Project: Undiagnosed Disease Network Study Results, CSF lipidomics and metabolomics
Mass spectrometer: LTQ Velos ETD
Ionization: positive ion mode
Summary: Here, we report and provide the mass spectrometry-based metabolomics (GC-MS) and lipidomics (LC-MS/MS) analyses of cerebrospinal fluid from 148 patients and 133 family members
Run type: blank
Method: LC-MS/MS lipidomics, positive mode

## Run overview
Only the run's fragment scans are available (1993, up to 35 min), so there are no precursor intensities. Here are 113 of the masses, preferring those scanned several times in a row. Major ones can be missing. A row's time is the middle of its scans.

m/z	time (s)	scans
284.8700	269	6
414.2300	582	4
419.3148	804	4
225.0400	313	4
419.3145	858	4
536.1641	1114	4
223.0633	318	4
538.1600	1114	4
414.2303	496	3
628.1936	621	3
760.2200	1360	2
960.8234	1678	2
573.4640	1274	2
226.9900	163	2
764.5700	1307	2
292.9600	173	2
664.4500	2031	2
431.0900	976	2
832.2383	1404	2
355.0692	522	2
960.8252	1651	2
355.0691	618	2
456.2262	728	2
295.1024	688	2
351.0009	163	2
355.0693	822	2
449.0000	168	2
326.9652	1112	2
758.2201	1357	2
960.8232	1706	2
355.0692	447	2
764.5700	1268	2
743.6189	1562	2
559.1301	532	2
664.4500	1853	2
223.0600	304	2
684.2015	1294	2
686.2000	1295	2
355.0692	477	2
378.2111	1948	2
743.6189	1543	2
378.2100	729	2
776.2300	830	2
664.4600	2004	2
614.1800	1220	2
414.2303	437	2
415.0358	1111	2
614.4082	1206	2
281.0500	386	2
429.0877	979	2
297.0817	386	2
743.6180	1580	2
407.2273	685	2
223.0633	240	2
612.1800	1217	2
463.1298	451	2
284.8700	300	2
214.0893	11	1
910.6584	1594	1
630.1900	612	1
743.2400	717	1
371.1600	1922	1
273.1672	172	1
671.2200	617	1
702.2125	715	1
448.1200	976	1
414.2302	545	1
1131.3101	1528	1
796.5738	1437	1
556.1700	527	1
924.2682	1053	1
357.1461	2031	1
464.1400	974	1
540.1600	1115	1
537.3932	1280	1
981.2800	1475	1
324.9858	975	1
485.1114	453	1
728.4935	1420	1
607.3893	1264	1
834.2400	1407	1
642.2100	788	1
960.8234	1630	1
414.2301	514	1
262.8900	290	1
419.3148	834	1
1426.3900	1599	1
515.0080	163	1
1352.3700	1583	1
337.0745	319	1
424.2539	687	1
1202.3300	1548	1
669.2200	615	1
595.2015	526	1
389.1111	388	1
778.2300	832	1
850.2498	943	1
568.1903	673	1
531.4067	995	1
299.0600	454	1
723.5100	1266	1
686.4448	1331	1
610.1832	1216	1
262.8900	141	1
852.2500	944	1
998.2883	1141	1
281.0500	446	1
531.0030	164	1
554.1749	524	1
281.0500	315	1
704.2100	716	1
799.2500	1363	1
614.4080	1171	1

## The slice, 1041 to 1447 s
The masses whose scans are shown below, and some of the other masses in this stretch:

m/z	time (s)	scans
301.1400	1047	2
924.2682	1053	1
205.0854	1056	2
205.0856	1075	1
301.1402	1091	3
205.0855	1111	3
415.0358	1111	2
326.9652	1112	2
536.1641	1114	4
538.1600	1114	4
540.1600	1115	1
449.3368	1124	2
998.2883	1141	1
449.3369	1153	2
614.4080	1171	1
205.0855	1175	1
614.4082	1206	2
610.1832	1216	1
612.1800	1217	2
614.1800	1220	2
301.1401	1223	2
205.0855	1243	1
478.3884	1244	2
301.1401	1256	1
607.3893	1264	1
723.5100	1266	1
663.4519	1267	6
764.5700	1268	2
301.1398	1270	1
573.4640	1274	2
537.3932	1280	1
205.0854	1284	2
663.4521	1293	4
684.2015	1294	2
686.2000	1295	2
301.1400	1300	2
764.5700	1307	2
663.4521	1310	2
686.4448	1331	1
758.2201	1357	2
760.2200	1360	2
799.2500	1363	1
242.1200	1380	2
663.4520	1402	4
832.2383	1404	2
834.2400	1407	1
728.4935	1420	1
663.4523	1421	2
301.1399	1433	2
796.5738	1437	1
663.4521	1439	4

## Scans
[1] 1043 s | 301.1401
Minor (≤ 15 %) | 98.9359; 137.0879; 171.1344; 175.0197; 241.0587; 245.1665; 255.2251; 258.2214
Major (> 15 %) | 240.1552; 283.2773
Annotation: Ion formula C16H22NaO4+; adduct and structure open. This ion alone may not settle the call.

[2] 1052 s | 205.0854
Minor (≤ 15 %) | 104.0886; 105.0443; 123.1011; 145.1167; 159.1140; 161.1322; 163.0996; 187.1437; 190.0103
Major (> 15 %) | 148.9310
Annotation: Best ion formula, uncertain: C12H13O3+. A better scan would help confirm this. Much of the strong signal is not assigned to this ion.

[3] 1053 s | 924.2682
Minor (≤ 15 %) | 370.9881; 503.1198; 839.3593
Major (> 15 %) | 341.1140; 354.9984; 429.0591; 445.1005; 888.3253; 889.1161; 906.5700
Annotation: Likely siloxane background ion. A better scan would help confirm this. Estimated probability 0.93.

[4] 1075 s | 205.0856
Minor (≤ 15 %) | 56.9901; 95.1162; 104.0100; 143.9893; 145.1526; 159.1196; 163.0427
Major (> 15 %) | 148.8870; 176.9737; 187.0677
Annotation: Best ion formula, uncertain: C12H13O3+. A better scan would help confirm this. Much of the strong signal is not assigned to this ion.

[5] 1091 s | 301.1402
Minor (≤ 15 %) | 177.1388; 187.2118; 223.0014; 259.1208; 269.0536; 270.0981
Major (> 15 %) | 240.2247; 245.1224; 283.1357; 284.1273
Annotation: Ion formula C16H22NaO4+; adduct and structure open. This ion alone may not settle the call.

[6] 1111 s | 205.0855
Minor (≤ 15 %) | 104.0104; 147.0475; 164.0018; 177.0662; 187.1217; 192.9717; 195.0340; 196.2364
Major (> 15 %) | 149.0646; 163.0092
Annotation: Ion formula C12H13O3+; adduct and structure open. A better scan would help confirm this. Much of the strong signal is not assigned to this ion.

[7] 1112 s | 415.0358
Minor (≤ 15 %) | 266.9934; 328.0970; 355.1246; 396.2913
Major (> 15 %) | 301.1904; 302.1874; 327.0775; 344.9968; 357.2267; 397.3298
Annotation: Likely inorganic or metal-containing ion. A better scan would help confirm this. Estimated probability 0.78.

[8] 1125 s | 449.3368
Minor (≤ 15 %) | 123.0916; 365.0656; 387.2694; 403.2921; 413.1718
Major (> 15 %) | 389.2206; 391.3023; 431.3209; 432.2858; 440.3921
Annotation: Best ion formula, uncertain: C26H45N2O4+.

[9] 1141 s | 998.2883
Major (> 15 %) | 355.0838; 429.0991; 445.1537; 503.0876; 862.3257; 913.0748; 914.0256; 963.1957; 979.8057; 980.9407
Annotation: Likely siloxane background ion. A better scan would help confirm this. Estimated probability 0.93.

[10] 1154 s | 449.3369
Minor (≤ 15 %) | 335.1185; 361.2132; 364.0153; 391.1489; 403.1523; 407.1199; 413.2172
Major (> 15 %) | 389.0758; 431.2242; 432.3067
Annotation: Best ion formula, uncertain: C26H45N2O4+. Much of the strong signal is not assigned to this ion.

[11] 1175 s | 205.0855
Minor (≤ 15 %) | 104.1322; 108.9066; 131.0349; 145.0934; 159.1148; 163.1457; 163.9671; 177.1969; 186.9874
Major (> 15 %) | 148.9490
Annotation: Best ion formula, uncertain: C12H13O3+. A better scan would help confirm this. Much of the strong signal is not assigned to this ion.

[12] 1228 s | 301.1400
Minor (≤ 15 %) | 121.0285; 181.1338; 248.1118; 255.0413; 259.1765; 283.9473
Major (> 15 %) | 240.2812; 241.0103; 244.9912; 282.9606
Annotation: Ion formula C16H22NaO4+; adduct and structure open. This ion alone may not settle the call.

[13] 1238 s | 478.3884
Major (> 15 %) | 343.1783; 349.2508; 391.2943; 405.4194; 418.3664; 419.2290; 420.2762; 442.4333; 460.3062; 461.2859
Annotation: Mass differences fit C2H4O2 to 418.3664.

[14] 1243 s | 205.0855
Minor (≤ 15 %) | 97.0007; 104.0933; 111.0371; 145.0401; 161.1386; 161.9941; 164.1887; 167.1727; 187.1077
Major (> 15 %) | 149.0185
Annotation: Best ion formula, uncertain: C12H13O3+. A better scan would help confirm this. Much of the strong signal is not assigned to this ion.

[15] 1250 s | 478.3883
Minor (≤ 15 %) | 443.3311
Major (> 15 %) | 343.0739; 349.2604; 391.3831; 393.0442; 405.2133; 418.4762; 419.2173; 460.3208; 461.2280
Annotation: Best ion formula, uncertain: C29H52NO4+. This ion alone may not settle the call. Much of the strong signal is not assigned to this ion.

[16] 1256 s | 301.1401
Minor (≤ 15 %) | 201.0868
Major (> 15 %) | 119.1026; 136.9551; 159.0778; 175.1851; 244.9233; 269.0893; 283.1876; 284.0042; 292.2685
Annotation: Ion formula C16H22NaO4+; adduct and structure open. This ion alone may not settle the call.

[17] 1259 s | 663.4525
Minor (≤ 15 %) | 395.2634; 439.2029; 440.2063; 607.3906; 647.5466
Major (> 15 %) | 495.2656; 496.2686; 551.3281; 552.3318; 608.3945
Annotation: Likely Tris(2,4-di-tert-butylphenyl)phosphate, CC(C)(C)c1ccc(OP(=O)(Oc2ccc(C(C)(C)C)cc2C(C)(C)C)Oc2ccc(C(C)(C)C)cc2C(C)(C)C)c(C(C)(C)C)c1 (C42H63O4P, [M+H]+).

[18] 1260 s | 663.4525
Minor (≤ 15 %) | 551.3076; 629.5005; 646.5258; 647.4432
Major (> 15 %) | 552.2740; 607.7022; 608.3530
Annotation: Ion formula C42H64O4P+; adduct and structure open. A better scan would help confirm this. Much of the strong signal is not assigned to this ion.

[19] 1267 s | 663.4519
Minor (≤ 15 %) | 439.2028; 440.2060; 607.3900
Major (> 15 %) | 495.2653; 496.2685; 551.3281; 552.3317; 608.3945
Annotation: Likely Tris(2,4-di-tert-butylphenyl)phosphate, CC(C)(C)c1ccc(OP(=O)(Oc2ccc(C(C)(C)C)cc2C(C)(C)C)Oc2ccc(C(C)(C)C)cc2C(C)(C)C)c(C(C)(C)C)c1 (C42H63O4P, [M+H]+).

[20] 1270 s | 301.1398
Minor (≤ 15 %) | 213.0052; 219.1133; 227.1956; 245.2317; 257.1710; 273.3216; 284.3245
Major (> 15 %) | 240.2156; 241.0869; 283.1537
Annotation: Ion formula C16H22NaO4+; adduct and structure open. This ion alone may not settle the call.

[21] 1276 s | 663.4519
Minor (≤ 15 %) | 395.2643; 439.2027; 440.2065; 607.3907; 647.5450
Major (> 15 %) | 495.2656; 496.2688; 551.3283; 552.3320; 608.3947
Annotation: Likely Tris(2,4-di-tert-butylphenyl)phosphate, CC(C)(C)c1ccc(OP(=O)(Oc2ccc(C(C)(C)C)cc2C(C)(C)C)Oc2ccc(C(C)(C)C)cc2C(C)(C)C)c(C(C)(C)C)c1 (C42H63O4P, [M+H]+).

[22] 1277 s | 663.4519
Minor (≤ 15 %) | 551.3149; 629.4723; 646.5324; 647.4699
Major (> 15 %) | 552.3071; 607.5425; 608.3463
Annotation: Ion formula C42H64O4P+; adduct and structure open. A better scan would help confirm this. Much of the strong signal is not assigned to this ion.

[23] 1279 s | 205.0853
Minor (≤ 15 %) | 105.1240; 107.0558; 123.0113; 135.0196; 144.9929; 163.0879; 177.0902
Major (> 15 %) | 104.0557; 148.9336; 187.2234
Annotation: Best ion formula, uncertain: C12H13O3+. A better scan would help confirm this. Much of the strong signal is not assigned to this ion.

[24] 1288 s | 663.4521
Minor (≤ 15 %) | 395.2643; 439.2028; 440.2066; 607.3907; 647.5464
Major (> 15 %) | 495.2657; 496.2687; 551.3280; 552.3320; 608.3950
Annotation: Likely Tris(2,4-di-tert-butylphenyl)phosphate, CC(C)(C)c1ccc(OP(=O)(Oc2ccc(C(C)(C)C)cc2C(C)(C)C)Oc2ccc(C(C)(C)C)cc2C(C)(C)C)c(C(C)(C)C)c1 (C42H63O4P, [M+H]+).

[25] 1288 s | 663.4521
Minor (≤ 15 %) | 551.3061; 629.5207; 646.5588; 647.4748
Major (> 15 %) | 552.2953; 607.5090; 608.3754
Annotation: Ion formula C42H64O4P+; adduct and structure open. A better scan would help confirm this. Much of the strong signal is not assigned to this ion.

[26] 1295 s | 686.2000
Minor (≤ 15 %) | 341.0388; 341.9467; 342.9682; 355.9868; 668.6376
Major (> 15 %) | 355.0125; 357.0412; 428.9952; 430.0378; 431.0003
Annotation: Likely siloxane background ion. A better scan would help confirm this. Estimated probability 0.93.

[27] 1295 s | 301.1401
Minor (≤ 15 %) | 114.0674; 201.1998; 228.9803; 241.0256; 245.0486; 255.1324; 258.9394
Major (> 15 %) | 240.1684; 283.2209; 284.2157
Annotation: Best ion formula, uncertain: C16H22NaO4+. A better scan would help confirm this.

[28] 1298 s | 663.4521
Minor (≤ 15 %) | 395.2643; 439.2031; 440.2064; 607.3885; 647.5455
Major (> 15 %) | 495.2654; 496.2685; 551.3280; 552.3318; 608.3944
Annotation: Likely Tris(2,4-di-tert-butylphenyl)phosphate, CC(C)(C)c1ccc(OP(=O)(Oc2ccc(C(C)(C)C)cc2C(C)(C)C)Oc2ccc(C(C)(C)C)cc2C(C)(C)C)c(C(C)(C)C)c1 (C42H63O4P, [M+H]+).

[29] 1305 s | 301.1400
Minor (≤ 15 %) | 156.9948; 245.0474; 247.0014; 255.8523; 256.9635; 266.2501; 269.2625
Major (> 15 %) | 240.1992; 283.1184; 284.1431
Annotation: Best ion formula, uncertain: C16H22NaO4+. This ion alone may not settle the call.

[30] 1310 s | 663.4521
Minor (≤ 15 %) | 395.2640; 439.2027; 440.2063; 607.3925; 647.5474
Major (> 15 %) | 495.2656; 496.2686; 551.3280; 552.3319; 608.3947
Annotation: Likely Tris(2,4-di-tert-butylphenyl)phosphate, CC(C)(C)c1ccc(OP(=O)(Oc2ccc(C(C)(C)C)cc2C(C)(C)C)Oc2ccc(C(C)(C)C)cc2C(C)(C)C)c(C(C)(C)C)c1 (C42H63O4P, [M+H]+).

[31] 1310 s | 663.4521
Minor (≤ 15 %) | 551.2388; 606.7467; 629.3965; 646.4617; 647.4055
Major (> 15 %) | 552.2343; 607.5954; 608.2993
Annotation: Ion formula C42H64O4P+; adduct and structure open. A better scan would help confirm this. Much of the strong signal is not assigned to this ion.

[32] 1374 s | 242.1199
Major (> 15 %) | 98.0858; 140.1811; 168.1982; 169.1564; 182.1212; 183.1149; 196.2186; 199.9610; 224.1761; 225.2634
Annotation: Unassigned.

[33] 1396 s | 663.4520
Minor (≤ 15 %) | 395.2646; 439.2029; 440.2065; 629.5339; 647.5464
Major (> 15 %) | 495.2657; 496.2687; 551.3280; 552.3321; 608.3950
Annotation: [M+H]+ of C42H63O4P; best candidate, uncertain: Tris(2,4-di-tert-butylphenyl)phosphate, CC(C)(C)c1ccc(OP(=O)(Oc2ccc(C(C)(C)C)cc2C(C)(C)C)Oc2ccc(C(C)(C)C)cc2C(C)(C)C)c(C(C)(C)C)c1.

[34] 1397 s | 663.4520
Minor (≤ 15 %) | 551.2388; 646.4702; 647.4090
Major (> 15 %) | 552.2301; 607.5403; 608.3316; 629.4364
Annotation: Ion formula C42H64O4P+; adduct and structure open. A better scan would help confirm this. Much of the strong signal is not assigned to this ion.

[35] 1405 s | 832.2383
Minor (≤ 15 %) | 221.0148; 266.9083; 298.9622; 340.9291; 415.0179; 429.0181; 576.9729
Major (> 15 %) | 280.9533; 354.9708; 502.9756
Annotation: Likely siloxane background ion. A better scan would help confirm this. Estimated probability 0.93.

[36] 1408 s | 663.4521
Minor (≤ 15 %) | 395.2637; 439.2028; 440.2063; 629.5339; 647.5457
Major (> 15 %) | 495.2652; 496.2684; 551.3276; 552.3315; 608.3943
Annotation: [M+H]+ of C42H63O4P; best candidate, uncertain: Tris(2,4-di-tert-butylphenyl)phosphate, CC(C)(C)c1ccc(OP(=O)(Oc2ccc(C(C)(C)C)cc2C(C)(C)C)Oc2ccc(C(C)(C)C)cc2C(C)(C)C)c(C(C)(C)C)c1.

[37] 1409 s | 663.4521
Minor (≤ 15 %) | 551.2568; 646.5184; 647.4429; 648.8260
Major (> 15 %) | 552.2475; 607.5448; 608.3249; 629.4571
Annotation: Ion formula C42H64O4P+; adduct and structure open. A better scan would help confirm this. Much of the strong signal is not assigned to this ion.

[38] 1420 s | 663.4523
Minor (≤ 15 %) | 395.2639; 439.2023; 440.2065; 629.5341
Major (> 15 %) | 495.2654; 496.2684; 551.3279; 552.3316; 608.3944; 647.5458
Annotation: [M+H]+ of C42H63O4P; best candidate, uncertain: Tris(2,4-di-tert-butylphenyl)phosphate, CC(C)(C)c1ccc(OP(=O)(Oc2ccc(C(C)(C)C)cc2C(C)(C)C)Oc2ccc(C(C)(C)C)cc2C(C)(C)C)c(C(C)(C)C)c1.

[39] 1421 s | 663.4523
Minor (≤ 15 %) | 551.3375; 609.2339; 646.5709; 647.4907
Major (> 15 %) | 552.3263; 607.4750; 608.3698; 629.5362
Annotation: Ion formula C42H64O4P+; adduct and structure open. A better scan would help confirm this. Much of the strong signal is not assigned to this ion.

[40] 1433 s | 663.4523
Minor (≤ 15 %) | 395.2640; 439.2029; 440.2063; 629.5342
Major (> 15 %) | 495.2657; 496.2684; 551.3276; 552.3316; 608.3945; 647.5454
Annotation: [M+H]+ of C42H63O4P; best candidate, uncertain: Tris(2,4-di-tert-butylphenyl)phosphate, CC(C)(C)c1ccc(OP(=O)(Oc2ccc(C(C)(C)C)cc2C(C)(C)C)Oc2ccc(C(C)(C)C)cc2C(C)(C)C)c(C(C)(C)C)c1.

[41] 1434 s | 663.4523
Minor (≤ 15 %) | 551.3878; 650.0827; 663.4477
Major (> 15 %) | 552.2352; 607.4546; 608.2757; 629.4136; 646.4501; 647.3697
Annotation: Ion formula C42H64O4P+; adduct and structure open. A better scan would help confirm this. Much of the strong signal is not assigned to this ion.

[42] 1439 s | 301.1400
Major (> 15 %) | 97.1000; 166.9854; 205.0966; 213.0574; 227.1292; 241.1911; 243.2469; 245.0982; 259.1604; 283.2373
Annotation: Best ion formula, uncertain: C16H22NaO4+. A better scan would help confirm this.

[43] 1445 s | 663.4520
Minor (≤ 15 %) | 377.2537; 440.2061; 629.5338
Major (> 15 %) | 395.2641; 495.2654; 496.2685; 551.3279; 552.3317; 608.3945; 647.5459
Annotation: [M+H]+ of C42H63O4P; best candidate, uncertain: Tris(2,4-di-tert-butylphenyl)phosphate, CC(C)(C)c1ccc(OP(=O)(Oc2ccc(C(C)(C)C)cc2C(C)(C)C)Oc2ccc(C(C)(C)C)cc2C(C)(C)C)c(C(C)(C)C)c1.

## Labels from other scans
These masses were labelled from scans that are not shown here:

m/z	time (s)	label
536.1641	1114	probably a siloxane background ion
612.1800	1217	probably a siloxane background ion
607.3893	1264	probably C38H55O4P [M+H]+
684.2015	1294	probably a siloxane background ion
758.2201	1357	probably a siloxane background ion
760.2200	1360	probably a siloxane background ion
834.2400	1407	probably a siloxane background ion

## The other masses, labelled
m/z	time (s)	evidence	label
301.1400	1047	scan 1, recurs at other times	probably C16H22NaO4+ (perhaps background, or a peak's tail)
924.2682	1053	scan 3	probably a siloxane background ion
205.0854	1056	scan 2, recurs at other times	tentatively C12H13O3+ (the spectrum may be mixed) (perhaps background, or a peak's tail)
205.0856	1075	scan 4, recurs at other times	tentatively C12H13O3+ (the spectrum may be mixed) (perhaps background, or a peak's tail)
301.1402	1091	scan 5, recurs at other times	probably C16H22NaO4+ (perhaps background, or a peak's tail)
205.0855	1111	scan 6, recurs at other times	probably C12H13O3+ (the spectrum may be mixed) (perhaps background, or a peak's tail)
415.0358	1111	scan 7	probably an inorganic or metal-containing ion
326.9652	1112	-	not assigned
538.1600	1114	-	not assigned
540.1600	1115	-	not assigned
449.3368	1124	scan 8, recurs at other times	tentatively C26H45N2O4+ (perhaps background, or a peak's tail)
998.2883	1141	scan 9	probably a siloxane background ion
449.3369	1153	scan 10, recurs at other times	tentatively C26H45N2O4+ (the spectrum may be mixed) (perhaps background, or a peak's tail)
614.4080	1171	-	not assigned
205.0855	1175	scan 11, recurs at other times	tentatively C12H13O3+ (the spectrum may be mixed) (perhaps background, or a peak's tail)
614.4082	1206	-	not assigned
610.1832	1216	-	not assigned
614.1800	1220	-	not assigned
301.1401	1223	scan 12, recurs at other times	probably C16H22NaO4+ (perhaps background, or a peak's tail)
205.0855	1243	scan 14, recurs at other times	tentatively C12H13O3+ (the spectrum may be mixed) (perhaps background, or a peak's tail)
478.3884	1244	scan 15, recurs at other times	tentatively C29H52NO4+ (the spectrum may be mixed) (perhaps background, or a peak's tail)
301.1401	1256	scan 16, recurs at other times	probably C16H22NaO4+ (perhaps background, or a peak's tail)
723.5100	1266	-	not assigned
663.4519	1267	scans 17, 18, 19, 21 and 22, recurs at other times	likely Tris(2,4-di-tert-butylphenyl)phosphate, C42H63O4P [M+H]+, usually a lab contaminant (perhaps background, or a peak's tail)
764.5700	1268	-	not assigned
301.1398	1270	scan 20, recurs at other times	probably C16H22NaO4+ (perhaps background, or a peak's tail)
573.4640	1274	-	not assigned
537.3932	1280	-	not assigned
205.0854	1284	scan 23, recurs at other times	tentatively C12H13O3+ (the spectrum may be mixed) (perhaps background, or a peak's tail)
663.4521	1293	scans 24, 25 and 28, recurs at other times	likely Tris(2,4-di-tert-butylphenyl)phosphate, C42H63O4P [M+H]+, usually a lab contaminant (perhaps background, or a peak's tail)
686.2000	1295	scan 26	probably a siloxane background ion
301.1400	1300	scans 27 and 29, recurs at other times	tentatively C16H22NaO4+ (perhaps background, or a peak's tail)
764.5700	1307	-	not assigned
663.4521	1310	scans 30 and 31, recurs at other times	likely Tris(2,4-di-tert-butylphenyl)phosphate, C42H63O4P [M+H]+, usually a lab contaminant (perhaps background, or a peak's tail)
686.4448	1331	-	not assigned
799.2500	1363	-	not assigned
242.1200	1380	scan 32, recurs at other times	not assigned (perhaps background, or a peak's tail)
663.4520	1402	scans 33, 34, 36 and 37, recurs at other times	tentatively Tris(2,4-di-tert-butylphenyl)phosphate, C42H63O4P [M+H]+, usually a lab contaminant (perhaps background, or a peak's tail)
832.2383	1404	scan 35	probably a siloxane background ion
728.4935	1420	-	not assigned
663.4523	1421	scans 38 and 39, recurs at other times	tentatively Tris(2,4-di-tert-butylphenyl)phosphate, C42H63O4P [M+H]+, usually a lab contaminant (perhaps background, or a peak's tail)
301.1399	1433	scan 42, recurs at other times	tentatively C16H22NaO4+ (perhaps background, or a peak's tail)
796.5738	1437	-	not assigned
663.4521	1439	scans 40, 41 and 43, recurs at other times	tentatively Tris(2,4-di-tert-butylphenyl)phosphate, C42H63O4P [M+H]+, usually a lab contaminant (perhaps background, or a peak's tail)